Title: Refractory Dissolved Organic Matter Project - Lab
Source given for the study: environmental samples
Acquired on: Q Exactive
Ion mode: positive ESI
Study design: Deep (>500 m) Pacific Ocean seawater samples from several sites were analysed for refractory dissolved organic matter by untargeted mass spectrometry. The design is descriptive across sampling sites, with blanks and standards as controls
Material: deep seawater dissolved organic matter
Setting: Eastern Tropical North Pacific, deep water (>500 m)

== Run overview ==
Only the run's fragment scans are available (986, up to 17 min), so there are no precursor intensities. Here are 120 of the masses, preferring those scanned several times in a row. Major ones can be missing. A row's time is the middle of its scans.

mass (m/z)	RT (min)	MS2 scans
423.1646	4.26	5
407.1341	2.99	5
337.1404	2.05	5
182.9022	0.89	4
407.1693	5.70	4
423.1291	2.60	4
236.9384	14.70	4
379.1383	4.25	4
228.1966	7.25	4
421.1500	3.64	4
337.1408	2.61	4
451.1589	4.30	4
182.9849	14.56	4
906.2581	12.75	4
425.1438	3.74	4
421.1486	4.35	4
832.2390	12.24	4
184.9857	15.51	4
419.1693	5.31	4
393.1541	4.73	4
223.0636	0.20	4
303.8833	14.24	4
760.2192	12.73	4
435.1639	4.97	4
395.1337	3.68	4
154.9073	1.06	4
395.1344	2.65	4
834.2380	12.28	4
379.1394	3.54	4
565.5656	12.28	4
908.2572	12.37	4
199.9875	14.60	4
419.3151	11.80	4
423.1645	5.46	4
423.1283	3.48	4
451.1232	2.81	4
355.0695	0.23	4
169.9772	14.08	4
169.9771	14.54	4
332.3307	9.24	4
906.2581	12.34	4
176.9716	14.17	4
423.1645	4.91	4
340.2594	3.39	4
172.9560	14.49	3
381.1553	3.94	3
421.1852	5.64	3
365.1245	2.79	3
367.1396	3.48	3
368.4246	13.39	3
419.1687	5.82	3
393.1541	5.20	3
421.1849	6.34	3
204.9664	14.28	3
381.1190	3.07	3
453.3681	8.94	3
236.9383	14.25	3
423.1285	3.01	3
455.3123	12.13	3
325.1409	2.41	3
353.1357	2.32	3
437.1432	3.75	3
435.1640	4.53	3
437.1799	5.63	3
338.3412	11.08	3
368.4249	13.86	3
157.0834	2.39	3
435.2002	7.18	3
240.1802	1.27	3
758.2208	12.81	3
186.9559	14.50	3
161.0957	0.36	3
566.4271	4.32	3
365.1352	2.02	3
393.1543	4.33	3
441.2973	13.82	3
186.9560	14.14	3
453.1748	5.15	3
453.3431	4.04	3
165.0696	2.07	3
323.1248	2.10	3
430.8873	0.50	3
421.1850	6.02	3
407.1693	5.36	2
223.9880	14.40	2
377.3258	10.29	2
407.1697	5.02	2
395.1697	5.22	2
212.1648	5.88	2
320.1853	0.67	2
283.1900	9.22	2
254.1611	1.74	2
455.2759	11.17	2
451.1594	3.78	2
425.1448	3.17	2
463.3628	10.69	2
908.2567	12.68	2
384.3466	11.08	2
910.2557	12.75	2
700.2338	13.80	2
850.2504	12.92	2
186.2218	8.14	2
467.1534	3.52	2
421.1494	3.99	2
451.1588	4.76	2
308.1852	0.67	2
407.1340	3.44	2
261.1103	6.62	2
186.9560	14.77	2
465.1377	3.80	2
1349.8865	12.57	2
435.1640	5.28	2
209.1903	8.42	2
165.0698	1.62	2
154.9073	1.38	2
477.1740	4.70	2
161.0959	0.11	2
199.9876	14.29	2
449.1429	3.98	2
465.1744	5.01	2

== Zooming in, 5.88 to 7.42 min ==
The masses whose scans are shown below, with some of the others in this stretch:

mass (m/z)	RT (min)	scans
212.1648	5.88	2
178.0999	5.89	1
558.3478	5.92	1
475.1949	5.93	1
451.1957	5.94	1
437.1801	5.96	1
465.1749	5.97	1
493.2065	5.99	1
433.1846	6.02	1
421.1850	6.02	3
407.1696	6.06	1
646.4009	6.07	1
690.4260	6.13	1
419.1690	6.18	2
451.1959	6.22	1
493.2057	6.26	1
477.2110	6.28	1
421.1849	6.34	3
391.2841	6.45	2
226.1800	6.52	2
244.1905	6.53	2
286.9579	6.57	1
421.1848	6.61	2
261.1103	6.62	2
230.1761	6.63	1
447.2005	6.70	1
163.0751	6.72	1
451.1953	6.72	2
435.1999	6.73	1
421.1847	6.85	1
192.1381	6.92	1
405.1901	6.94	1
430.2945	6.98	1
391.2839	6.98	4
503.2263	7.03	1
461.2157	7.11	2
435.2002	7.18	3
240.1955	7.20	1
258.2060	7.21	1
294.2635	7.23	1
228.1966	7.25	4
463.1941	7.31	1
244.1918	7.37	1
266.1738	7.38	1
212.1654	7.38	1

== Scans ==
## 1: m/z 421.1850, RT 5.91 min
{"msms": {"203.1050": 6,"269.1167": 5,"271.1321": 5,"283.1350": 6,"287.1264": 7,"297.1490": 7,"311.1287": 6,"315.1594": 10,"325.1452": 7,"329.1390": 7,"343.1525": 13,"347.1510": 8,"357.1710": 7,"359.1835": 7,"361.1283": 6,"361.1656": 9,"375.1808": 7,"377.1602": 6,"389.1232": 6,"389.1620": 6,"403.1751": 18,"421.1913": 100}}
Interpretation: Ranked ion formulas (unconfirmed): C23H25N4O4+, score 0.13. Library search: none.

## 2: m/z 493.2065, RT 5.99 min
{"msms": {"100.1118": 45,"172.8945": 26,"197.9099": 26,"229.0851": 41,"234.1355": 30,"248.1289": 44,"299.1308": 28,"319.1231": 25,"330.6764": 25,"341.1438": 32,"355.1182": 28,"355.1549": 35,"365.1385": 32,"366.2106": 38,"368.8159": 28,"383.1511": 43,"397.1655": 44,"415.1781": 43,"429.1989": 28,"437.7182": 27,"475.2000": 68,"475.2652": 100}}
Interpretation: The ion is C25H33O10+. A better scan would help confirm this.

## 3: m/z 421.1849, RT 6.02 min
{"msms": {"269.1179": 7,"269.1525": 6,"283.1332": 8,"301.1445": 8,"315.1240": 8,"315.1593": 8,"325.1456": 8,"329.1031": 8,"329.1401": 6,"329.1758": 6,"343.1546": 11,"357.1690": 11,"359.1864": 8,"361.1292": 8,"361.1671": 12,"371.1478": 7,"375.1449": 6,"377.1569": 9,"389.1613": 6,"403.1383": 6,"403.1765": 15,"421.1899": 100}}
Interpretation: Neutral losses: CH2O2 + H2O to 357.1690. Formula: undetermined. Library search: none.

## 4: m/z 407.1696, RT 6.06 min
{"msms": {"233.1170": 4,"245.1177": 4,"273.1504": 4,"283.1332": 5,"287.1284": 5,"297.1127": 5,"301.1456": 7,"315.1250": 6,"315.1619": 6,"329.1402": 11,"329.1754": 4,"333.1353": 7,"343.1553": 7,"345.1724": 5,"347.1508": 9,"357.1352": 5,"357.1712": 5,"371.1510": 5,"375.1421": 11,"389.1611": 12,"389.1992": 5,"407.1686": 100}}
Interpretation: Tentative composition C21H27O8+. A better scan would help confirm this.

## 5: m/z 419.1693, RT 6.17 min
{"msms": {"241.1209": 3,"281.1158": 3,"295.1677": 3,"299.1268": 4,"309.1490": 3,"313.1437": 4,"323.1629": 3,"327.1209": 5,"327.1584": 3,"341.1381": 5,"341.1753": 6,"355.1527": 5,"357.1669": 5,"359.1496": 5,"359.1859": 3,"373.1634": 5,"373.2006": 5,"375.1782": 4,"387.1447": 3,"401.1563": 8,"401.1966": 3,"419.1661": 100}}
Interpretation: Tentative composition C22H27O8+. A better scan would help confirm this. (p = 0.87).
Fragment ions:
  241.1209: C16H17O2+
  281.1158: C18H17O3+
  295.1677: C20H23O2+
  299.1268: C18H19O4+
  323.1629: C21H23O3+ loss of CH4O5
  327.1209: C19H19O5+ loss of C3H8O3
  327.1584: C20H23O4+ loss of C2H4O4
  341.1381: C20H21O5+ loss of C2H6O3
  355.1527: C21H23O5+ loss of CH2O2 + H2O
  357.1669: C21H25O5+ loss of CH2O3
  373.1634: C21H25O6+ loss of CH2O2
  375.1782: C21H27O6+ loss of CO2
  401.1563: C22H25O7+ loss of H2O
  419.1661: C22H27O8+ precursor

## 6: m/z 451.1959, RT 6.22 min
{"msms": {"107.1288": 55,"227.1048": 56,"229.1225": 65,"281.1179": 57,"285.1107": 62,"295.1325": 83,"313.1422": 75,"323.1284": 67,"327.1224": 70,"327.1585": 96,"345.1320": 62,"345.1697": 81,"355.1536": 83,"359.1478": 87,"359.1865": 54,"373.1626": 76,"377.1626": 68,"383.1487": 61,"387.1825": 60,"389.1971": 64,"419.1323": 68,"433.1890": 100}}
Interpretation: Tentative composition C23H31O9+.

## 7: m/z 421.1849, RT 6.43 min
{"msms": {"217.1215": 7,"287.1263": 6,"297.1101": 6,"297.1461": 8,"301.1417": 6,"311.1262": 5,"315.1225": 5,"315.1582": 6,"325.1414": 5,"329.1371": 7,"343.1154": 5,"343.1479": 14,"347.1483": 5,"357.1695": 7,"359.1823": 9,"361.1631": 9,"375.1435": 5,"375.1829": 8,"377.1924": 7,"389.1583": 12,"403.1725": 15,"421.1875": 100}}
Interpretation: Neutral losses: H2O to 403.1725, CH4O to 389.1583, C2H4O2 to 361.1631, CH2O2 + H2O to 357.1695. Formula: undetermined. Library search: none.

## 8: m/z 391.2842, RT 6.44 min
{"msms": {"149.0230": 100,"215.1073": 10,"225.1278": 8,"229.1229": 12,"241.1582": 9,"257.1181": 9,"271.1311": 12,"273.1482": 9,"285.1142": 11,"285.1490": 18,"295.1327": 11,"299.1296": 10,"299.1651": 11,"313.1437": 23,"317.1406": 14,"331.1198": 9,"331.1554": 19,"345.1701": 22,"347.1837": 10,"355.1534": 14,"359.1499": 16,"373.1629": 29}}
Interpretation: Tentative composition C24H39O4+.

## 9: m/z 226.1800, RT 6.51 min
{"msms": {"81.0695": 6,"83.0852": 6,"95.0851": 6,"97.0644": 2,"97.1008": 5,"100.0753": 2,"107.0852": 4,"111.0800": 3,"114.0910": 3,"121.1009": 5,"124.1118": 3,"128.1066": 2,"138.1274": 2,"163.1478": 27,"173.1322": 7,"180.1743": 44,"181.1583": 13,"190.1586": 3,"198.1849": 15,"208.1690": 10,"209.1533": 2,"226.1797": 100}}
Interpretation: The ion is C13H24NO2+. (p = 1.00).
Fragment ions:
  81.0695: C6H9+
  83.0852: C6H11+
  95.0851: C7H11+
  97.0644: C6H9O+
  97.1008: C7H13+
  100.0753: C5H10NO+
  107.0852: C8H11+
  111.0800: C7H11O+
  114.0910: C6H12NO+
  121.1009: C9H13+
  124.1118: C8H14N+
  128.1066: C7H14NO+ loss of C6H10O
  138.1274: C9H16N+ loss of C4H8O2
  163.1478: C12H19+ loss of CH5NO2
  173.1322: C13H17+ loss of 2 H2O + NH3
  180.1743: C12H22N+ loss of CH2O2
  181.1583: C12H21O+ loss of CH3NO
  190.1586: C13H20N+ loss of 2 H2O
  198.1849: C12H24NO+ loss of CO
  208.1690: C13H22NO+ loss of H2O
  209.1533: C13H21O2+ loss of NH3
  226.1797: C13H24NO2+ precursor

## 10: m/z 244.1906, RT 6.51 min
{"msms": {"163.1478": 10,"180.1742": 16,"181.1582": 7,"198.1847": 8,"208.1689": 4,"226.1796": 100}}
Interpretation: Ion C13H26NO3+, likely [M+H]+ of C13H25NO3; structure open. (p = 0.96). Class: Fatty Acyls.
Ranked candidates for C13H25NO3 [M+H]+:
  13-amino-13-oxotridecanoic acid, NC(=O)CCCCCCCCCCCC(=O)O (in silico) 0.21
  none of these 0.79
Fragment ions:
  163.1478: C12H19+
  180.1742: C12H22N+ loss of CH2O2 + H2O
  181.1582: C12H21O+ loss of CH5NO2
  198.1847: C12H24NO+ loss of CH2O2
  208.1689: C13H22NO+ loss of 2 H2O
  226.1796: C13H24NO2+ loss of H2O

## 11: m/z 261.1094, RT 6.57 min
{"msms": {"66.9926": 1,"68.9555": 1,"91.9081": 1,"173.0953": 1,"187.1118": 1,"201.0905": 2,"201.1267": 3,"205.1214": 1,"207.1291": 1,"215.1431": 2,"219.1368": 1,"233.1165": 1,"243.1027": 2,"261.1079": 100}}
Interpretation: Tentative composition C13H18NaO4+. The call may need more than this one scan.

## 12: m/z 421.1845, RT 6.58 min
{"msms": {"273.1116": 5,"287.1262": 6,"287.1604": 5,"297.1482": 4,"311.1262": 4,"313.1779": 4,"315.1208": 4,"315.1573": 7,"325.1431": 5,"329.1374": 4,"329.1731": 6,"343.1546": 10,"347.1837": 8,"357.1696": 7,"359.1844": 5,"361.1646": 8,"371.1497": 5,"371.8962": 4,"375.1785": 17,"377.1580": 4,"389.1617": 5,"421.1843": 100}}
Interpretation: Ion C22H29O8+, likely [M+H]+ of C22H28O8; structure open. (p = 0.92). Class: Prenol lipids.
Ranked candidates for C22H28O8 [M+H]+:
  COC1=C(OC)C(=O)C2(C)C(C1)CC1OC(=O)CC3C(CO)=C(OC)C(=O)C2C13C 0.15
  COC1=C(OC)C(=O)C2(C)C(C1)CC1OC(=O)CC3(O)C(C)=C(OC)C(=O)C2C13C 0.04
  none of these 0.81
Fragment ions:
  273.1116: C16H17O4+
  287.1262: C17H19O4+
  297.1482: C19H21O3+
  311.1262: C19H19O4+
  313.1779: C20H25O3+
  315.1208: C18H19O5+
  315.1573: C19H23O4+
  325.1431: C20H21O4+
  329.1374: C19H21O5+ loss of C3H8O3
  329.1731: C20H25O4+ loss of C2H4O4
  347.1837: C20H27O5+ loss of C2H2O3
  357.1696: C21H25O5+ loss of CH2O2 + H2O
  359.1844: C21H27O5+ loss of CH2O3
  361.1646: C20H25O6+ loss of C2H4O2
  375.1785: C21H27O6+ loss of CH2O2
  377.1580: C20H25O7+ loss of C2H4O
  421.1843: C22H29O8+ precursor

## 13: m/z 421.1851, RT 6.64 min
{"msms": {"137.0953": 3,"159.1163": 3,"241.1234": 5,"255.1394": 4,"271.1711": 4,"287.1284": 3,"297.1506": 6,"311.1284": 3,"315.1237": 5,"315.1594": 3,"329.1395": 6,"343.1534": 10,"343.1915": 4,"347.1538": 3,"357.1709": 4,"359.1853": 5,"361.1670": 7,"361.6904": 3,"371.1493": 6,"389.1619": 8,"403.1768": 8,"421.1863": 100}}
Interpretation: The ion is C22H29O8+. A better scan would help confirm this.

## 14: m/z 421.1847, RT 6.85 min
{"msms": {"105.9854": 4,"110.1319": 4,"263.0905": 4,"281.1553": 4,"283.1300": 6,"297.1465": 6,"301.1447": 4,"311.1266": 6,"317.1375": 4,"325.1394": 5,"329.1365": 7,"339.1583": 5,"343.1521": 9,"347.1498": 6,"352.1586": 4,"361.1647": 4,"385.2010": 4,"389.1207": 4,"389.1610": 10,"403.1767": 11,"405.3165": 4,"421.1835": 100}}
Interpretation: Tentative composition C22H29O8+.

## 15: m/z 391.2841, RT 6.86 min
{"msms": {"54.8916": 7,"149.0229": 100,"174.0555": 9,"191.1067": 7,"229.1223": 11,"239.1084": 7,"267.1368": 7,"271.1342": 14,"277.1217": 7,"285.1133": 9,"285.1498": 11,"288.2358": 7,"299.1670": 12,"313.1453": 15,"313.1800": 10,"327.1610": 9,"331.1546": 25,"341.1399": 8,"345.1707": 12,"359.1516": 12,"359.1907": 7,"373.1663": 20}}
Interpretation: Tentative composition C24H39O4+.

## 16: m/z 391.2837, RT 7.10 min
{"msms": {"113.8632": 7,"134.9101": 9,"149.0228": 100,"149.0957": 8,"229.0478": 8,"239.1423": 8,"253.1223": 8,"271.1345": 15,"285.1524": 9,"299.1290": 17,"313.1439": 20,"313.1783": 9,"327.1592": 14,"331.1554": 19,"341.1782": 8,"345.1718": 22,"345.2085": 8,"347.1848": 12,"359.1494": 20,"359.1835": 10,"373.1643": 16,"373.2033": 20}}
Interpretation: Ion C24H39O4+, likely [M+H]+ of C24H38O4; structure open.

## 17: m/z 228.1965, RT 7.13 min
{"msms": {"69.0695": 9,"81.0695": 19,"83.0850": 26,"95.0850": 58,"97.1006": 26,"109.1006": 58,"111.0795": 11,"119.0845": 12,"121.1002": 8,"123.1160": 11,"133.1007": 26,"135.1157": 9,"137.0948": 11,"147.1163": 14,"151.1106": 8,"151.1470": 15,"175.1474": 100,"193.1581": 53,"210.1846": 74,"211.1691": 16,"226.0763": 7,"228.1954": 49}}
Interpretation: The ion is C13H26NO2+. (p = 1.00). Class: Fatty Acyls.
Fragment ions:
  69.0695: C5H9+
  81.0695: C6H9+
  83.0850: C6H11+
  95.0850: C7H11+
  97.1006: C7H13+
  109.1006: C8H13+
  111.0795: C7H11O+
  119.0845: C9H11+
  121.1002: C9H13+
  123.1160: C9H15+
  133.1007: C10H13+
  135.1157: C10H15+
  147.1163: C11H15+
  151.1106: C10H15O+
  151.1470: C11H19+ loss of C2H7NO2
  175.1474: C13H19+ loss of 2 H2O + NH3
  193.1581: C13H21O+ loss of H2O + NH3
  210.1846: C13H24NO+ loss of H2O
  211.1691: C13H23O2+ loss of NH3
  228.1954: C13H26NO2+ precursor

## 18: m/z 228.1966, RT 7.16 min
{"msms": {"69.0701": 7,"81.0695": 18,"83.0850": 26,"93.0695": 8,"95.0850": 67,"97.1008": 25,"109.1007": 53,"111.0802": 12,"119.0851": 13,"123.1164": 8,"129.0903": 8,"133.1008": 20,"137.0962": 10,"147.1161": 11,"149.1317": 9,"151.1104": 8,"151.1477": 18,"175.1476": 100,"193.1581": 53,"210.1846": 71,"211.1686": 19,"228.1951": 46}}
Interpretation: Ion C13H26NO2+, likely [M+H]+ of C13H25NO2; structure open. (p = 0.96). Class: Fatty Acyls.
Ranked candidates for C13H25NO2 [M+H]+:
  13-aminotridec-8-enoic acid, NCCCCC=CCCCCCCC(=O)O 0.32
  none of these 0.68
Fragment ions:
  69.0701: C5H9+
  81.0695: C6H9+
  83.0850: C6H11+
  93.0695: C7H9+
  95.0850: C7H11+
  97.1008: C7H13+
  109.1007: C8H13+
  111.0802: C7H11O+
  119.0851: C9H11+
  123.1164: C9H15+
  129.0903: C7H13O2+ loss of C6H13N
  133.1008: C10H13+
  147.1161: C11H15+
  149.1317: C11H17+
  151.1104: C10H15O+
  151.1477: C11H19+ loss of C2H7NO2
  175.1476: C13H19+ loss of 2 H2O + NH3
  193.1581: C13H21O+ loss of H2O + NH3
  210.1846: C13H24NO+ loss of H2O
  211.1686: C13H23O2+ loss of NH3
  228.1951: C13H26NO2+ precursor

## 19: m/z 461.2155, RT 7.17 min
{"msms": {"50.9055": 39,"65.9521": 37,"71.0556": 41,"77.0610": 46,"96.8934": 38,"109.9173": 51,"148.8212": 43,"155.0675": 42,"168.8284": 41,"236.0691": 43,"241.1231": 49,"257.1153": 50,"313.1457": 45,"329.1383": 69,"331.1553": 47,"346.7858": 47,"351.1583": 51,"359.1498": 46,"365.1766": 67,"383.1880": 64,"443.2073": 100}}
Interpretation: The ion is C25H33O8+. A better scan would help confirm this.

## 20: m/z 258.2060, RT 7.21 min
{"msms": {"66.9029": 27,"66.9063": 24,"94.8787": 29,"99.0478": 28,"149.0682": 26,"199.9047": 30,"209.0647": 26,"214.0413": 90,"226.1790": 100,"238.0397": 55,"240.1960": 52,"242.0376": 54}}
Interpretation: Tentative composition C14H28NO3+.

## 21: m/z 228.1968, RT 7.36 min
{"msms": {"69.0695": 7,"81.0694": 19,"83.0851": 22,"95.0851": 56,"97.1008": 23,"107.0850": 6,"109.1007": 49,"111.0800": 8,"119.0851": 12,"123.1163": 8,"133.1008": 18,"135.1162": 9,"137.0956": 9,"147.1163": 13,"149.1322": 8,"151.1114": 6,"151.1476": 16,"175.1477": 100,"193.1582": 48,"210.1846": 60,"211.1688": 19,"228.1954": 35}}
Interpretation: Ion C13H26NO2+, likely [M+H]+ of C13H25NO2; structure open. (p = 0.96).
Ranked candidates for C13H25NO2 [M+H]+:
  13-aminotridec-8-enoic acid, NCCCCC=CCCCCCCC(=O)O 0.32
  none of these 0.68
Fragment ions:
  69.0695: C5H9+
  81.0694: C6H9+
  83.0851: C6H11+
  95.0851: C7H11+
  97.1008: C7H13+
  107.0850: C8H11+
  109.1007: C8H13+
  111.0800: C7H11O+
  119.0851: C9H11+
  123.1163: C9H15+
  133.1008: C10H13+
  135.1162: C10H15+
  147.1163: C11H15+
  149.1322: C11H17+
  151.1114: C10H15O+
  151.1476: C11H19+ loss of C2H7NO2
  175.1477: C13H19+ loss of 2 H2O + NH3
  193.1582: C13H21O+ loss of H2O + NH3
  210.1846: C13H24NO+ loss of H2O
  211.1688: C13H23O2+ loss of NH3
  228.1954: C13H26NO2+ precursor

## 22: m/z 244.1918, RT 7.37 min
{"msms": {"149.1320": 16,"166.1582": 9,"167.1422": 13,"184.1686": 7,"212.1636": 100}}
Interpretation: Small ions: 167.1422 C11H19O+, 166.1582 C11H20N+. Formula: undetermined. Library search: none.

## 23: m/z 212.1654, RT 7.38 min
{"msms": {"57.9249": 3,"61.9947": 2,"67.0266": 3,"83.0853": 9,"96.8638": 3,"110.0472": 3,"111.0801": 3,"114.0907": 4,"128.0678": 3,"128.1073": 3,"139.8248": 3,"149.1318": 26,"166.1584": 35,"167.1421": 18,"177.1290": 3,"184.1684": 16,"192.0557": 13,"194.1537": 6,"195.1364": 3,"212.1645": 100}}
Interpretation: Neutral losses: H2O to 194.1537. Small ions: 166.1584 C11H20N+, 149.1318 C11H17+, 114.0907 C6H12NO+, 111.0801 C7H11O+, 83.0853 C6H11+. Formula: undetermined. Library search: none.

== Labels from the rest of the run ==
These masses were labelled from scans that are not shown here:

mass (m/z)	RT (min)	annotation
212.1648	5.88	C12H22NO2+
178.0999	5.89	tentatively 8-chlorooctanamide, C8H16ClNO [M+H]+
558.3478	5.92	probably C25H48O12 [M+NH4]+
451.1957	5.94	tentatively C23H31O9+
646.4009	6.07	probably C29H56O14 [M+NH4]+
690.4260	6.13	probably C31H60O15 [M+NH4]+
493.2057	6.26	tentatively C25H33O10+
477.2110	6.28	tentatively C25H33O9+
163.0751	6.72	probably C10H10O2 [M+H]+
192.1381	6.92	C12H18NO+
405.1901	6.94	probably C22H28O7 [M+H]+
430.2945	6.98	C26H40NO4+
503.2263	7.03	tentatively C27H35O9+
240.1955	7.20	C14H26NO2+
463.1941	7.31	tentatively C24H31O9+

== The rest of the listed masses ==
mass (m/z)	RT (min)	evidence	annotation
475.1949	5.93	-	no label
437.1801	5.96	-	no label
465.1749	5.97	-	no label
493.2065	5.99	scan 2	probably C25H33O10+
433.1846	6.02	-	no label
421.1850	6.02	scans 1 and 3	no label
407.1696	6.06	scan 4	tentatively C21H27O8+
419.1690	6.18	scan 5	tentatively C22H27O8+
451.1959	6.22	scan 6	tentatively C23H31O9+
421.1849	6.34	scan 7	no label
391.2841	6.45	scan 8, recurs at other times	tentatively C24H39O4+ (perhaps background, or a peak's tail)
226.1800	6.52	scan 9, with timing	probably [M+H-H2O]+ of the molecule that gives 244.1905 (C13H25NO3)
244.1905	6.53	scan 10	probably C13H25NO3 [M+H]+
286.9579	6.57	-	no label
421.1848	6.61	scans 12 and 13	probably C22H28O8 [M+H]+
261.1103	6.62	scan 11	tentatively C13H18NaO4+
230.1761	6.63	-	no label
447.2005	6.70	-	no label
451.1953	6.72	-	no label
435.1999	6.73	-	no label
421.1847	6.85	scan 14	tentatively C22H29O8+
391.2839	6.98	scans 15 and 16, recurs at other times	probably C24H38O4 [M+H]+ (perhaps background, or a peak's tail)
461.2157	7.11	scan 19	probably C25H33O8+
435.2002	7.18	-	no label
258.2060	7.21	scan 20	tentatively C14H28NO3+
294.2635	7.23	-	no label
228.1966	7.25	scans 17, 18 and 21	probably C13H25NO2 [M+H]+
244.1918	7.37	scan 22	no label
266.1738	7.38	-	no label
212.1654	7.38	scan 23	no label

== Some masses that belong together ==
- At 6.53 min, 2 masses probably come from one molecule, C13H25NO3: 244.1905 [M+H]+ and 226.1800 [M+H-H2O]+.